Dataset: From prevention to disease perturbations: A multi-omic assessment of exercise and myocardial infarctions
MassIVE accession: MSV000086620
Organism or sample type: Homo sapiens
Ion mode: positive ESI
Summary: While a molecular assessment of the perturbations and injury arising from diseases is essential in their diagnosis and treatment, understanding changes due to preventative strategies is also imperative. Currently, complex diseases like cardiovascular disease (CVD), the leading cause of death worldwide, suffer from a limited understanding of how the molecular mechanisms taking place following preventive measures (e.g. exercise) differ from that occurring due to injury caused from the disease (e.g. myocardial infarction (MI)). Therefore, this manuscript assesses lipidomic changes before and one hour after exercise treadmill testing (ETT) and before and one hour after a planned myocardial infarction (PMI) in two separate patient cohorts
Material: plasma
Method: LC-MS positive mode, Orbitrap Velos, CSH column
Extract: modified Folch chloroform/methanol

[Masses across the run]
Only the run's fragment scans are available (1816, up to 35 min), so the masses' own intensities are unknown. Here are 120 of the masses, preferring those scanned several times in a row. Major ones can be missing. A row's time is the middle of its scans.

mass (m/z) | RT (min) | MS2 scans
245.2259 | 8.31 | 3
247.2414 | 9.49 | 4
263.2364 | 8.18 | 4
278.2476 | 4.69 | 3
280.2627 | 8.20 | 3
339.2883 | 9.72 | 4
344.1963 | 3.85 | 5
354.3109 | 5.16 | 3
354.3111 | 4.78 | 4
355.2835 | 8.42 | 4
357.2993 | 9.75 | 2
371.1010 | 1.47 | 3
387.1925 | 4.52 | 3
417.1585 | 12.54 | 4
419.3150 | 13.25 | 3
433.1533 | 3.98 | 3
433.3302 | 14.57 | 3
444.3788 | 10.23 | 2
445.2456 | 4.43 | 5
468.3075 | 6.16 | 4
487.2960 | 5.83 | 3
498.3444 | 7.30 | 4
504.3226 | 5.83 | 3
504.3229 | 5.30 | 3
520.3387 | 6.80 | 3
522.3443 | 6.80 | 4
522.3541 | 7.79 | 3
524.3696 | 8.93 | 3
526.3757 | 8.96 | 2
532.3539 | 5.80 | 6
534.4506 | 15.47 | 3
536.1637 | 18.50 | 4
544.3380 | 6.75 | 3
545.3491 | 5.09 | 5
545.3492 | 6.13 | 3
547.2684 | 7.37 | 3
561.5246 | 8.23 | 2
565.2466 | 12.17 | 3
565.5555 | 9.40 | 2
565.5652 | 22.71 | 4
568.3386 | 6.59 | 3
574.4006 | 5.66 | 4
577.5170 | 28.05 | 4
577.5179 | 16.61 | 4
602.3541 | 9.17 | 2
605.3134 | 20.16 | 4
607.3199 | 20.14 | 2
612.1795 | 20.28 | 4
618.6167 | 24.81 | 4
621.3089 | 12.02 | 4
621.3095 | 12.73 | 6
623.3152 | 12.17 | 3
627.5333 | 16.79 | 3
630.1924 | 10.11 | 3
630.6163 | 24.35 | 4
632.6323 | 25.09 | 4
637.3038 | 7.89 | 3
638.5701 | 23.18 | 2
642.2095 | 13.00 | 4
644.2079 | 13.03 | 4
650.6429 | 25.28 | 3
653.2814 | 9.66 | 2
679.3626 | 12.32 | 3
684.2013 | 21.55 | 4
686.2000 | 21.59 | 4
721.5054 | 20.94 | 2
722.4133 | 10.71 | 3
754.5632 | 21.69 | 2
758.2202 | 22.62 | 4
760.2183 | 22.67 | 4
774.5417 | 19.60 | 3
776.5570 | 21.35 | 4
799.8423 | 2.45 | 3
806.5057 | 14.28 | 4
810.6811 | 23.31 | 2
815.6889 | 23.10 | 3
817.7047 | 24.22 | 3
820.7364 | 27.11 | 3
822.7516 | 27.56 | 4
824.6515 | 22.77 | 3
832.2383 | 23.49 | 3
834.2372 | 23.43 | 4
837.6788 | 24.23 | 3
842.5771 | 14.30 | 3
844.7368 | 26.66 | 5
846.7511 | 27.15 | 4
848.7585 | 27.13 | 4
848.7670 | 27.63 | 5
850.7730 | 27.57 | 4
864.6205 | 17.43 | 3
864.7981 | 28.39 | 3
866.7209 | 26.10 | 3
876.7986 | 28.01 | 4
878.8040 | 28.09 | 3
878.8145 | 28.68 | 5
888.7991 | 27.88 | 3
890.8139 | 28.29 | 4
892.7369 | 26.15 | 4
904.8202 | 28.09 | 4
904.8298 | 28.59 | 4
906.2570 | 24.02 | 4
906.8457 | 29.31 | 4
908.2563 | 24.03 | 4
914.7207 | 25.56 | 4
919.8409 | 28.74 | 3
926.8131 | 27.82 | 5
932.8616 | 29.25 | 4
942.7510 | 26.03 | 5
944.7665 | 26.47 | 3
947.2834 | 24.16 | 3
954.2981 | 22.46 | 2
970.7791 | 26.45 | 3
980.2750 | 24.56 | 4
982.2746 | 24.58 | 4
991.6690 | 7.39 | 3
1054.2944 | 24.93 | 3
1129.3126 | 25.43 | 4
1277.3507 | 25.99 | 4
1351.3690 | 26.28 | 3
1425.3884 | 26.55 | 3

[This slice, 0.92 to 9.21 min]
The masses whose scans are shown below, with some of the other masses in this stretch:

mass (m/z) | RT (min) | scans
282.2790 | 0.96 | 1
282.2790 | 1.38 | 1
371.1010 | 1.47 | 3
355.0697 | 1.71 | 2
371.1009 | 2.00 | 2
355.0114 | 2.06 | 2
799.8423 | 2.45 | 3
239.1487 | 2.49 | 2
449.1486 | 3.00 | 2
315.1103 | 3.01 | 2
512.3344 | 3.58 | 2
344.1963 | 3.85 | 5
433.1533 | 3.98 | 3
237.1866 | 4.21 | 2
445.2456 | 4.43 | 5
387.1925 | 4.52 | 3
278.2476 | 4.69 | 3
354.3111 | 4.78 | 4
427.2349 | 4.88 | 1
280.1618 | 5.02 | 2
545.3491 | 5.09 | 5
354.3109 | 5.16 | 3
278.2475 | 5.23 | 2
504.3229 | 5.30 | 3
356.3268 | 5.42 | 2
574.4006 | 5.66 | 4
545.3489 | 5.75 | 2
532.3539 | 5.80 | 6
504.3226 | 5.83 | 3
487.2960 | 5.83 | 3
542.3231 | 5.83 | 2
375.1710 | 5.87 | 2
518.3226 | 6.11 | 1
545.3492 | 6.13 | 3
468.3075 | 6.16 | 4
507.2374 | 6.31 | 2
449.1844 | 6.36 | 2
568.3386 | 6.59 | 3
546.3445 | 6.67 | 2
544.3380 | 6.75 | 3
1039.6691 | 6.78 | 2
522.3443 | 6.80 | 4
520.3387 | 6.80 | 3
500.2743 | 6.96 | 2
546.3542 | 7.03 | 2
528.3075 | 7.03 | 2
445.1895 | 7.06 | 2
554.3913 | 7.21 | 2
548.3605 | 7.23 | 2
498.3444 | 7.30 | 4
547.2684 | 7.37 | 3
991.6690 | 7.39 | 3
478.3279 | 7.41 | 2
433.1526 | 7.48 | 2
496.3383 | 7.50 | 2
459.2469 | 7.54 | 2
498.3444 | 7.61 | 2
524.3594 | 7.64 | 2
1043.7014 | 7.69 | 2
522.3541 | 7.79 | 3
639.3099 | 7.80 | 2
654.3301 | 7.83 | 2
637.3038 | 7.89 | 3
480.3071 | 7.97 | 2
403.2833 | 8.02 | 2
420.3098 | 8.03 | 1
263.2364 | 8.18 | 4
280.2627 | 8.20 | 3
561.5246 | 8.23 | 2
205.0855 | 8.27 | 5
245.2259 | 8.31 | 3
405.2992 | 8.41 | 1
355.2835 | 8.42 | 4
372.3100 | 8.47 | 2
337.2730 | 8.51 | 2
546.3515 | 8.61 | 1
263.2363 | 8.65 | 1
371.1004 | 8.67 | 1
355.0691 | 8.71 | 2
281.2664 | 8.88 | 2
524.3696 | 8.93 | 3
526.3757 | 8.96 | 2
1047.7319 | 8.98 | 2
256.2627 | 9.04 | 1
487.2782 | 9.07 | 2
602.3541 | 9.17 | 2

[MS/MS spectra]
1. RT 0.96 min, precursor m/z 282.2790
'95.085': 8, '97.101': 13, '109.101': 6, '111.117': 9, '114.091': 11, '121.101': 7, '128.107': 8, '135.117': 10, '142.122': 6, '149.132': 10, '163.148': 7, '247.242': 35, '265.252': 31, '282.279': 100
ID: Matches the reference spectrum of FA 18:1 amide: C18H35NO, ion [M+H]+. Double-bond position and branching are not determined.
Annotated peaks:
  95.085 C7H11+ (C11H25NO lost)
  97.101 C7H13+ (C11H23NO lost)
  109.101 C8H13+ (C10H23NO lost)
  111.117 C8H15+ (C10H21NO lost)
  114.091 C6H12NO+ (C12H24 lost)
  121.101 C9H13+
  128.107 C7H14NO+ (C11H22 lost)
  135.117 C10H15+
  142.122 C8H16NO+ (C10H20 lost)
  149.132 C11H17+
  247.242 C18H31+ (H2O + NH3 lost)
  265.252 C18H33O+ (NH3 lost)
  282.279 precursor

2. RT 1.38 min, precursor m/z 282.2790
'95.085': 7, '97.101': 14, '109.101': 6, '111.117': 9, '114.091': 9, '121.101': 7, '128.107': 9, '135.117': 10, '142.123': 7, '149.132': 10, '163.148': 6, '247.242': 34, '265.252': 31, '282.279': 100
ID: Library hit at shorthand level: FA 18:1 amide | C18H35NO | [M+H]+.
Annotated peaks:
  95.085 C7H11+ (C11H25NO lost)
  97.101 C7H13+ (C11H23NO lost)
  109.101 C8H13+ (C10H23NO lost)
  111.117 C8H15+ (C10H21NO lost)
  114.091 C6H12NO+ (C12H24 lost)
  121.101 C9H13+
  128.107 C7H14NO+ (C11H22 lost)
  135.117 C10H15+
  142.123 C8H16NO+ (C10H20 lost)
  149.132 C11H17+
  247.242 C18H31+ (H2O + NH3 lost)
  265.252 C18H33O+ (NH3 lost)
  282.279 precursor

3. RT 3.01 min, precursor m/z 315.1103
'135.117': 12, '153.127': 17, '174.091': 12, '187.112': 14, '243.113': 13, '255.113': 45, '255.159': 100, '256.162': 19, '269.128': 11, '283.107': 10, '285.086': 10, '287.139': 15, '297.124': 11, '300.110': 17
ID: Mass differences fit C2H8NO4P to 174.091. Small ions: 153.127 C10H17O+, 135.117 C10H15+.

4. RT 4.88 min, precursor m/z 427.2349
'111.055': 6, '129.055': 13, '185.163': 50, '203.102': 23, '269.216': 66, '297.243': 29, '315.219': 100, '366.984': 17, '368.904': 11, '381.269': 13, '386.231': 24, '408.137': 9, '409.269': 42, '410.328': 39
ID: Small ions: 129.055 C6H9O3+, 111.055 C5H7N2O+.

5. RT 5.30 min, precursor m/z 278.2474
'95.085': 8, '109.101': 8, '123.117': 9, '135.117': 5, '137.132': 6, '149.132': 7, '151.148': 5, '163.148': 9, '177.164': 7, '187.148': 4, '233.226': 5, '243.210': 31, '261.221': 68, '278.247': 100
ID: Composition C18H32NO+; not identified further. (p = 0.98).
Annotated peaks:
  95.085 C7H11+ (C11H21NO lost)
  109.101 C8H13+ (C10H19NO lost)
  123.117 C9H15+ (C9H17NO lost)
  135.117 C10H15+ (C8H17NO lost)
  137.132 C10H17+ (C8H15NO lost)
  149.132 C11H17+ (C7H15NO lost)
  151.148 C11H19+ (C7H13NO lost)
  163.148 C12H19+ (C6H13NO lost)
  177.164 C13H21+ (C5H11NO lost)
  233.226 C17H29+ (CH3NO lost)
  243.210 C18H27+ (H2O + NH3 lost)
  261.221 C18H29O+ (NH3 lost)
  278.247 precursor

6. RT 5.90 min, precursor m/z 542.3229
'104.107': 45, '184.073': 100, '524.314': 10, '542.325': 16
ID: lysophosphatidylcholine; LPC 20:5; C28H48NO7P; [M+H]+. The chain is known only by its carbons and double bonds.
Annotated peaks:
  104.107 C5H14NO+
  184.073 C5H15NO4P+
  524.314 C28H47NO6P+ (H2O lost)
  542.325 precursor

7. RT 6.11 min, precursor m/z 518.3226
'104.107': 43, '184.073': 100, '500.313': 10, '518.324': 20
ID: Fragments are those of a lysophosphatidylcholine. Mass fits LPC 18:3, C26H48NO7P, as [M+H]+.
Annotated peaks:
  104.107 C5H14NO+
  184.073 C5H15NO4P+
  500.313 C26H47NO6P+ (H2O lost)
  518.324 precursor

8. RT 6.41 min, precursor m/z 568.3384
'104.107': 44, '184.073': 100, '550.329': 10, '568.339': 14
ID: lysophosphatidylcholine; LPC 22:6; C30H50NO7P; [M+H]+. The chain is known only by its carbons and double bonds.
Annotated peaks:
  104.107 C5H14NO+
  184.073 C5H15NO4P+
  550.329 C30H49NO6P+ (H2O lost)
  568.339 precursor

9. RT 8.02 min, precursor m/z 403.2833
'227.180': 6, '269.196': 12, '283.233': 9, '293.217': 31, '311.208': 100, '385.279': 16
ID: Tentative composition C25H39O4+. Some main peaks are unassigned, so the spectrum may be mixed.

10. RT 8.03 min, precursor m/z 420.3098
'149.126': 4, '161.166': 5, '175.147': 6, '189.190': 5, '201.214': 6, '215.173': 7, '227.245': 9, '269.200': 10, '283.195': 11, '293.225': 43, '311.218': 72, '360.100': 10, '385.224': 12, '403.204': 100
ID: Tentative composition C25H42NO4+. Some main peaks are unassigned, so the spectrum may be mixed.

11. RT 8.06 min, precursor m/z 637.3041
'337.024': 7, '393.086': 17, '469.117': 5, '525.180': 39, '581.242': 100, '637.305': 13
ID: Ranked ion formulas (unconfirmed): C29H49O15+ 0.82. Top candidate: [M+H]+ of C29H48O15. Under C29H49O15+: peaks explained: 581.242 C25H41O15+, 525.180 C21H33O15+, 469.117 C17H25O15+, 393.086 C11H21O15+. Mass differences fit C4H8 to 581.242.

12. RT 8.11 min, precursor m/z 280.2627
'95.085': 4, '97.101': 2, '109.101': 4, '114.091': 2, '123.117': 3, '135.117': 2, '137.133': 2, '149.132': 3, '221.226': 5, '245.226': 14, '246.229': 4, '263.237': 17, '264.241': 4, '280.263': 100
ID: Tentatively the lipid FA 18:2 amide (C18H33NO, [M+H]+). (p = 0.68).
Annotated peaks:
  95.085 C7H11+ (C11H23NO lost)
  97.101 C7H13+ (C11H21NO lost)
  109.101 C8H13+ (C10H21NO lost)
  114.091 C6H12NO+ (C12H22 lost)
  123.117 C9H15+ (C9H19NO lost)
  135.117 C10H15+ (C8H19NO lost)
  137.133 C10H17+ (C8H17NO lost)
  149.132 C11H17+ (C7H17NO lost)
  221.226 C16H29+ (C2H5NO lost)
  245.226 C18H29+ (H2O + NH3 lost)
  263.237 C18H31O+ (NH3 lost)
  280.263 precursor

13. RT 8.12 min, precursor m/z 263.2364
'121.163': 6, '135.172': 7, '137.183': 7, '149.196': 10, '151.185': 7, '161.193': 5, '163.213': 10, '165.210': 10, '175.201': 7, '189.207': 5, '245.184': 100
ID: Elutes with scan 12, and together they fit one molecule, C18H33NO, as [M+H]+ there and [M+H-NH3]+ here. So this ion is probably C18H31O+.

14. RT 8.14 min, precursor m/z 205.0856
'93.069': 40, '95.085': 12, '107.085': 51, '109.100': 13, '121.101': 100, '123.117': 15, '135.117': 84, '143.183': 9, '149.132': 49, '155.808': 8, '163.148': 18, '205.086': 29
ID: Composition C12H13O3+; not identified further.

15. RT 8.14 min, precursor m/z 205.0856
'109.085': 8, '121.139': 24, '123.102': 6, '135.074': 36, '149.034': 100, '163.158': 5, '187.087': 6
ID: Composition C12H13O3+; not identified further. A better scan would help confirm this. Some main peaks are unassigned, so the spectrum may be mixed.

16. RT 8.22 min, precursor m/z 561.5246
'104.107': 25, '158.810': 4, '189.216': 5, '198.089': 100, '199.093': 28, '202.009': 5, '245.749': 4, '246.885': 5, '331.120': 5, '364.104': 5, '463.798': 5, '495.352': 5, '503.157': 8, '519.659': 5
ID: Tentative composition C36H67N2O2+. The selected precursor is its M+2 isotope peak.

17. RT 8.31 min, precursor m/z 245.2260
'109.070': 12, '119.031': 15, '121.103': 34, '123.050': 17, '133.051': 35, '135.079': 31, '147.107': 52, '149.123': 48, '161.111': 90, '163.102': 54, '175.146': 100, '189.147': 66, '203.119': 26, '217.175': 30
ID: Tentative composition C18H29+. May be an in-source fragment. Some main peaks are unassigned, so the spectrum may be mixed.

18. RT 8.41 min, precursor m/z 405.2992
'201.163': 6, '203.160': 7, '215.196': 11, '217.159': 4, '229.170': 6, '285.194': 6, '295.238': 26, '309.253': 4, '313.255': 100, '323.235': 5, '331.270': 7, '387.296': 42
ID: Tentative composition C25H41O4+.

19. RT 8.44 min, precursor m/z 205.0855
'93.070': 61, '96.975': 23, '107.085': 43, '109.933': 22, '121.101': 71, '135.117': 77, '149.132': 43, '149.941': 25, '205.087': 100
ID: Composition C12H13O3+; not identified further.

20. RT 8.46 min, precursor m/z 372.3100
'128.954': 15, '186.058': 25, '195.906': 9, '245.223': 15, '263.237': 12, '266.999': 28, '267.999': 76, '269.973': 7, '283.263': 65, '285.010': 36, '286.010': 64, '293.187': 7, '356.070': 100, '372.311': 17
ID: Tentative composition C21H42NO4+. A better scan would help confirm this.

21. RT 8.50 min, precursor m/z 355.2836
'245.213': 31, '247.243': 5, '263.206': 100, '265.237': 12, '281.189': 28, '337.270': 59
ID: Tentative composition C21H39O4+. A better scan would help confirm this. Some main peaks are unassigned, so the spectrum may be mixed.

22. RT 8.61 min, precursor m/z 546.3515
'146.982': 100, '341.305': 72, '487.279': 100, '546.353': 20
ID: Likely the lipid LPC 18:0 (C26H54NO7P, [M+Na]+). (p = 0.74).
Annotated peaks:
  146.982 C2H5NaO4P+
  341.305 C21H41O3+
  487.279 C23H45NaO7P+ (C3H9N lost)
  546.353 precursor

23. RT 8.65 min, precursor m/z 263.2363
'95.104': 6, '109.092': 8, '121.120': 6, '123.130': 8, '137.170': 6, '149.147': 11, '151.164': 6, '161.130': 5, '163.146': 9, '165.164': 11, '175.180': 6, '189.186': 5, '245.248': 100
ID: Composition C18H31O+; not identified further. A better scan would help confirm this. Some main peaks are unassigned, so the spectrum may be mixed.

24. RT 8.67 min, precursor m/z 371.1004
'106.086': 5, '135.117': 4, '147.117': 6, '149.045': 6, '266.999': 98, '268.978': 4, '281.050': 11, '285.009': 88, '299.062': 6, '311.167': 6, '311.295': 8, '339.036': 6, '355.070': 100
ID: Small ions: 147.117 C11H15+, 106.086 C4H12NO2+.

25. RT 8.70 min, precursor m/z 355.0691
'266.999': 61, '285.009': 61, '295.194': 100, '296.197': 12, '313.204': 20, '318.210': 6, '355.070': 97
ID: Likely siloxane background ion. (p = 0.95)

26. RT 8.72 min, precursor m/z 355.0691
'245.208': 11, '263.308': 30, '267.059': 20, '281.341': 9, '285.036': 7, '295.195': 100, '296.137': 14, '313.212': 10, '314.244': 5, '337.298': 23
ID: Likely siloxane background ion. A better scan would help confirm this. (p = 0.93)

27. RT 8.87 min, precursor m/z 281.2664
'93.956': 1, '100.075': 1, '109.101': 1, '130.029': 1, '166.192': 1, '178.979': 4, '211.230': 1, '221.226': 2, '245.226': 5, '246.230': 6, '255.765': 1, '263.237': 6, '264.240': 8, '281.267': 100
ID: Composition C18H34NO+; not identified further. The selected precursor is its M+1 isotope peak.

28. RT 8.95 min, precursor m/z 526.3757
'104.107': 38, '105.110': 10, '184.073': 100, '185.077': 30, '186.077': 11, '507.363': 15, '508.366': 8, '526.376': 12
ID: Composition C26H55NO7P+; not identified further. (p = 0.95) Class: Glycerophospholipids. The selected precursor is its M+2 isotope peak.

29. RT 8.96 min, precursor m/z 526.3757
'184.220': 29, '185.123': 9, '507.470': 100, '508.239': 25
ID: Tentative composition C26H55NO7P+. The selected precursor is its M+2 isotope peak.

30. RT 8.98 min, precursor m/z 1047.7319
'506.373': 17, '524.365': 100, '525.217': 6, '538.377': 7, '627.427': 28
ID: Composition C52H109N2O14P2+; not identified further. A better scan would help confirm this. Some main peaks are unassigned, so the spectrum may be mixed.

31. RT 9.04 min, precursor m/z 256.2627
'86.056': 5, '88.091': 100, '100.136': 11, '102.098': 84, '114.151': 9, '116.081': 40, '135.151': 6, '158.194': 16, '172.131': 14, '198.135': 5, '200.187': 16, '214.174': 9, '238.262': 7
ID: Tentative composition C16H34NO+. A better scan would help confirm this.

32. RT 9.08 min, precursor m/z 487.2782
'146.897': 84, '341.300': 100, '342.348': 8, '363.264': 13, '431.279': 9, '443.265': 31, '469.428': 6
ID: Tentative composition C23H45NaO7P+. A better scan would help confirm this.

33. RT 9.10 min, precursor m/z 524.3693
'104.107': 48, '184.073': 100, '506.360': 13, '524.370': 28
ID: Fragments are those of a lysophosphatidylcholine. Mass fits LPC 18:0, C26H54NO7P, as [M+H]+.
Annotated peaks:
  104.107 C5H14NO+
  184.073 C5H15NO4P+
  506.360 C26H53NO6P+ (H2O lost)
  524.370 precursor

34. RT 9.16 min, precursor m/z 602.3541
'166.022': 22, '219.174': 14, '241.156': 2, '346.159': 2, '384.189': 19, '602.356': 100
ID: [M+Na]+ of C34H49N3O5, probably Cn1c(=O)n(Cc2cc(C(C)(C)C)c(O)c(C(C)(C)C)c2)c(=O)n(Cc2cc(C(C)(C)C)c(O)c(C(C)(C)C)c2)c1=O. (p = 0.77). Class: Benzene and substituted derivatives.
Chance of each structure for C34H49N3O5 [M+Na]+:
  Cn1c(=O)n(Cc2cc(C(C)(C)C)c(O)c(C(C)(C)C)c2)c(=O)n(Cc2cc(C(C)(C)C)c(O)c(C(C)(C)C)c2)c1=O 0.77
  not listed 0.23
Annotated peaks:
  166.022 C4H5N3NaO3+
  219.174 C15H23O+
  241.156 C15H22NaO+
  384.189 C19H27N3NaO4+
  602.356 precursor

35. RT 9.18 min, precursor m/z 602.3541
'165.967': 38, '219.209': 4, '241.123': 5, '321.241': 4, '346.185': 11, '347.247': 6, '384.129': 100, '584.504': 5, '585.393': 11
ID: Composition C34H49N3NaO5+; not identified further. A better scan would help confirm this.

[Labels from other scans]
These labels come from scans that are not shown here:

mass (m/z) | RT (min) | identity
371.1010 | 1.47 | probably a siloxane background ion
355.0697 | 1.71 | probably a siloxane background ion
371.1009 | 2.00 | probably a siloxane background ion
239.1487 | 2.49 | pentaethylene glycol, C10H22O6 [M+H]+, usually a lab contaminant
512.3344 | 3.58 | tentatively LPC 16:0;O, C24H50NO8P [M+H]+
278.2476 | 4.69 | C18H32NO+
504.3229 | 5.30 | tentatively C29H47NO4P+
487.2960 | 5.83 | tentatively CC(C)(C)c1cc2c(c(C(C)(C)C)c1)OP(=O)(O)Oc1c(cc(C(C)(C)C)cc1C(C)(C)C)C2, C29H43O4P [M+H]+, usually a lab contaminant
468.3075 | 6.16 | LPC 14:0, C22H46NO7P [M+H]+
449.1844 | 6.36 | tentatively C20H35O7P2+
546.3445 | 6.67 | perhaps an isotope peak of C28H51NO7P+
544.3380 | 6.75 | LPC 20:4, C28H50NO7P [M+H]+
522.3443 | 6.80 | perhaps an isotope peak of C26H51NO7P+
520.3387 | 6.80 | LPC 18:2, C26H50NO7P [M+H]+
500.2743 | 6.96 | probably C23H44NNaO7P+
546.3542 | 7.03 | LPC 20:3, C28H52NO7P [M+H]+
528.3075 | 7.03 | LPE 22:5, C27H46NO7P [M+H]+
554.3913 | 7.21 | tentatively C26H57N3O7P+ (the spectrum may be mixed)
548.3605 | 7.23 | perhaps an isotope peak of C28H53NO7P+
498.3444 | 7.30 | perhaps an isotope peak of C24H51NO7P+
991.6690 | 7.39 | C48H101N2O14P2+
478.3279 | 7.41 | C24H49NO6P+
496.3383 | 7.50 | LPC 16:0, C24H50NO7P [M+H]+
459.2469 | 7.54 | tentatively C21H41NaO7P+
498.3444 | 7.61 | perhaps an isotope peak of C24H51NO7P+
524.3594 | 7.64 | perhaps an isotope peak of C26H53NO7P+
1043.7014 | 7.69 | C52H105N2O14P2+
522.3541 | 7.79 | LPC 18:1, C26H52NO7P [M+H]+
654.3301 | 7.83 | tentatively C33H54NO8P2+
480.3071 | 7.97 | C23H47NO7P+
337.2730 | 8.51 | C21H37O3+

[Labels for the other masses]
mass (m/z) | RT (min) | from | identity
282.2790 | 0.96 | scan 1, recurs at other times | putatively FA 18:1 amide, C18H35NO [M+H]+, usually a lab contaminant (perhaps background, or a peak's tail)
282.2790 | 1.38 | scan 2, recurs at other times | putatively FA 18:1 amide, C18H35NO [M+H]+, usually a lab contaminant (perhaps background, or a peak's tail)
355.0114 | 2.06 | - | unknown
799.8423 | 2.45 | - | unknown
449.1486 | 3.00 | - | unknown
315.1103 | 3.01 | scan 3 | unknown
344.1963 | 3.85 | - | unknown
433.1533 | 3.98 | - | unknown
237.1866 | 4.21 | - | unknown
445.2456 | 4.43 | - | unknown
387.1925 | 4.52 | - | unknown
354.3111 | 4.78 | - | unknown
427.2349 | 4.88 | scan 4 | unknown
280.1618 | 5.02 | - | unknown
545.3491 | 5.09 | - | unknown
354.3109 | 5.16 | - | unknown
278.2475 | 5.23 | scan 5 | C18H32NO+
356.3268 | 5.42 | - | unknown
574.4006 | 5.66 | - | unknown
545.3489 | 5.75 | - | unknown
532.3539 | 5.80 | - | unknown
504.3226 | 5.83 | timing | probably [M+NH4]+ of the molecule that gives 487.2960 (C29H43O4P), usually a lab contaminant
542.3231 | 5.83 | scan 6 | LPC 20:5, C28H48NO7P [M+H]+
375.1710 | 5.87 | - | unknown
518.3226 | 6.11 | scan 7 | LPC 18:3, C26H48NO7P [M+H]+
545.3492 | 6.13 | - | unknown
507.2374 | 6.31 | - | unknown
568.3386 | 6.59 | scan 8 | LPC 22:6, C30H50NO7P [M+H]+
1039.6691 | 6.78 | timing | probably [2M+H]+ of the molecule that gives 520.3387 (LPC 18:2)
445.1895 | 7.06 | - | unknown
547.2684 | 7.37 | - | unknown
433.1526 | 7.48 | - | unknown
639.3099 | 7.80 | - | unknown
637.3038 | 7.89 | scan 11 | unknown
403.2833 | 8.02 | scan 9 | tentatively C25H39O4+ (the spectrum may be mixed)
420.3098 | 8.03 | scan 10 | tentatively C25H42NO4+ (the spectrum may be mixed)
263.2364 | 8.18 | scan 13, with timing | probably [M+H-NH3]+ of the molecule that gives 280.2627 (tentatively FA 18:2 amide)
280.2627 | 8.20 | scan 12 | tentatively FA 18:2 amide, C18H33NO [M+H]+
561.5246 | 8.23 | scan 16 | perhaps an isotope peak of C36H67N2O2+
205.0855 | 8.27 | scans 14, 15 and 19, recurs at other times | probably C12H13O3+ (perhaps background, or a peak's tail)
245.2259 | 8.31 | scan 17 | tentatively C18H29+ (the spectrum may be mixed)
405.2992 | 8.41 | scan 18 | tentatively C25H41O4+
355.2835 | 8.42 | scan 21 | tentatively C21H39O4+ (the spectrum may be mixed)
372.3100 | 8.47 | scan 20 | tentatively C21H42NO4+
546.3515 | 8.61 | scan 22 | likely LPC 18:0, C26H54NO7P [M+Na]+
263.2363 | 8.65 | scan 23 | probably C18H31O+ (the spectrum may be mixed)
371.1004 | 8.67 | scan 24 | unknown
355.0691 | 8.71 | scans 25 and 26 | probably a siloxane background ion
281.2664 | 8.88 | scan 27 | perhaps an isotope peak of C18H34NO+
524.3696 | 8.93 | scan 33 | LPC 18:0, C26H54NO7P [M+H]+
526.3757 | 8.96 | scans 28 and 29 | perhaps an isotope peak of C26H55NO7P+
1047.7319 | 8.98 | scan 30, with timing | probably [2M+H]+ of the molecule that gives 524.3696 (LPC 18:0)
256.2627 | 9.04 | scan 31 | tentatively C16H34NO+
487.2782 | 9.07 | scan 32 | tentatively C23H45NaO7P+
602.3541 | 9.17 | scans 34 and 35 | likely Cn1c(=O)n(Cc2cc(C(C)(C)C)c(O)c(C(C)(C)C)c2)c(=O)n(Cc2cc(C(C)(C)C)c(O)c(C(C)(C)C)c2)c1=O, C34H49N3O5 [M+Na]+, usually a lab contaminant

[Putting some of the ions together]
- At 5.83 min, 2 masses probably come from one molecule, tentatively CC(C)(C)c1cc2c(c(C(C)(C)C)c1)OP(=O)(O)Oc1c(cc(C(C)(C)C)cc1C(C)(C)C)C2 (C29H43O4P), usually a lab contaminant: 487.2960 [M+H]+ and 504.3226 [M+NH4]+.
- At 6.80 min, 2 masses probably come from one molecule, LPC 18:2 (C26H50NO7P): 520.3387 [M+H]+ and 1039.6691 [2M+H]+.
- At 8.20 min, 2 masses probably come from one molecule, tentatively FA 18:2 amide (C18H33NO): 280.2627 [M+H]+ and 263.2364 [M+H-NH3]+.
- At 8.93 min, 2 masses probably come from one molecule, LPC 18:0 (C26H54NO7P): 524.3696 [M+H]+ and 1047.7319 [2M+H]+.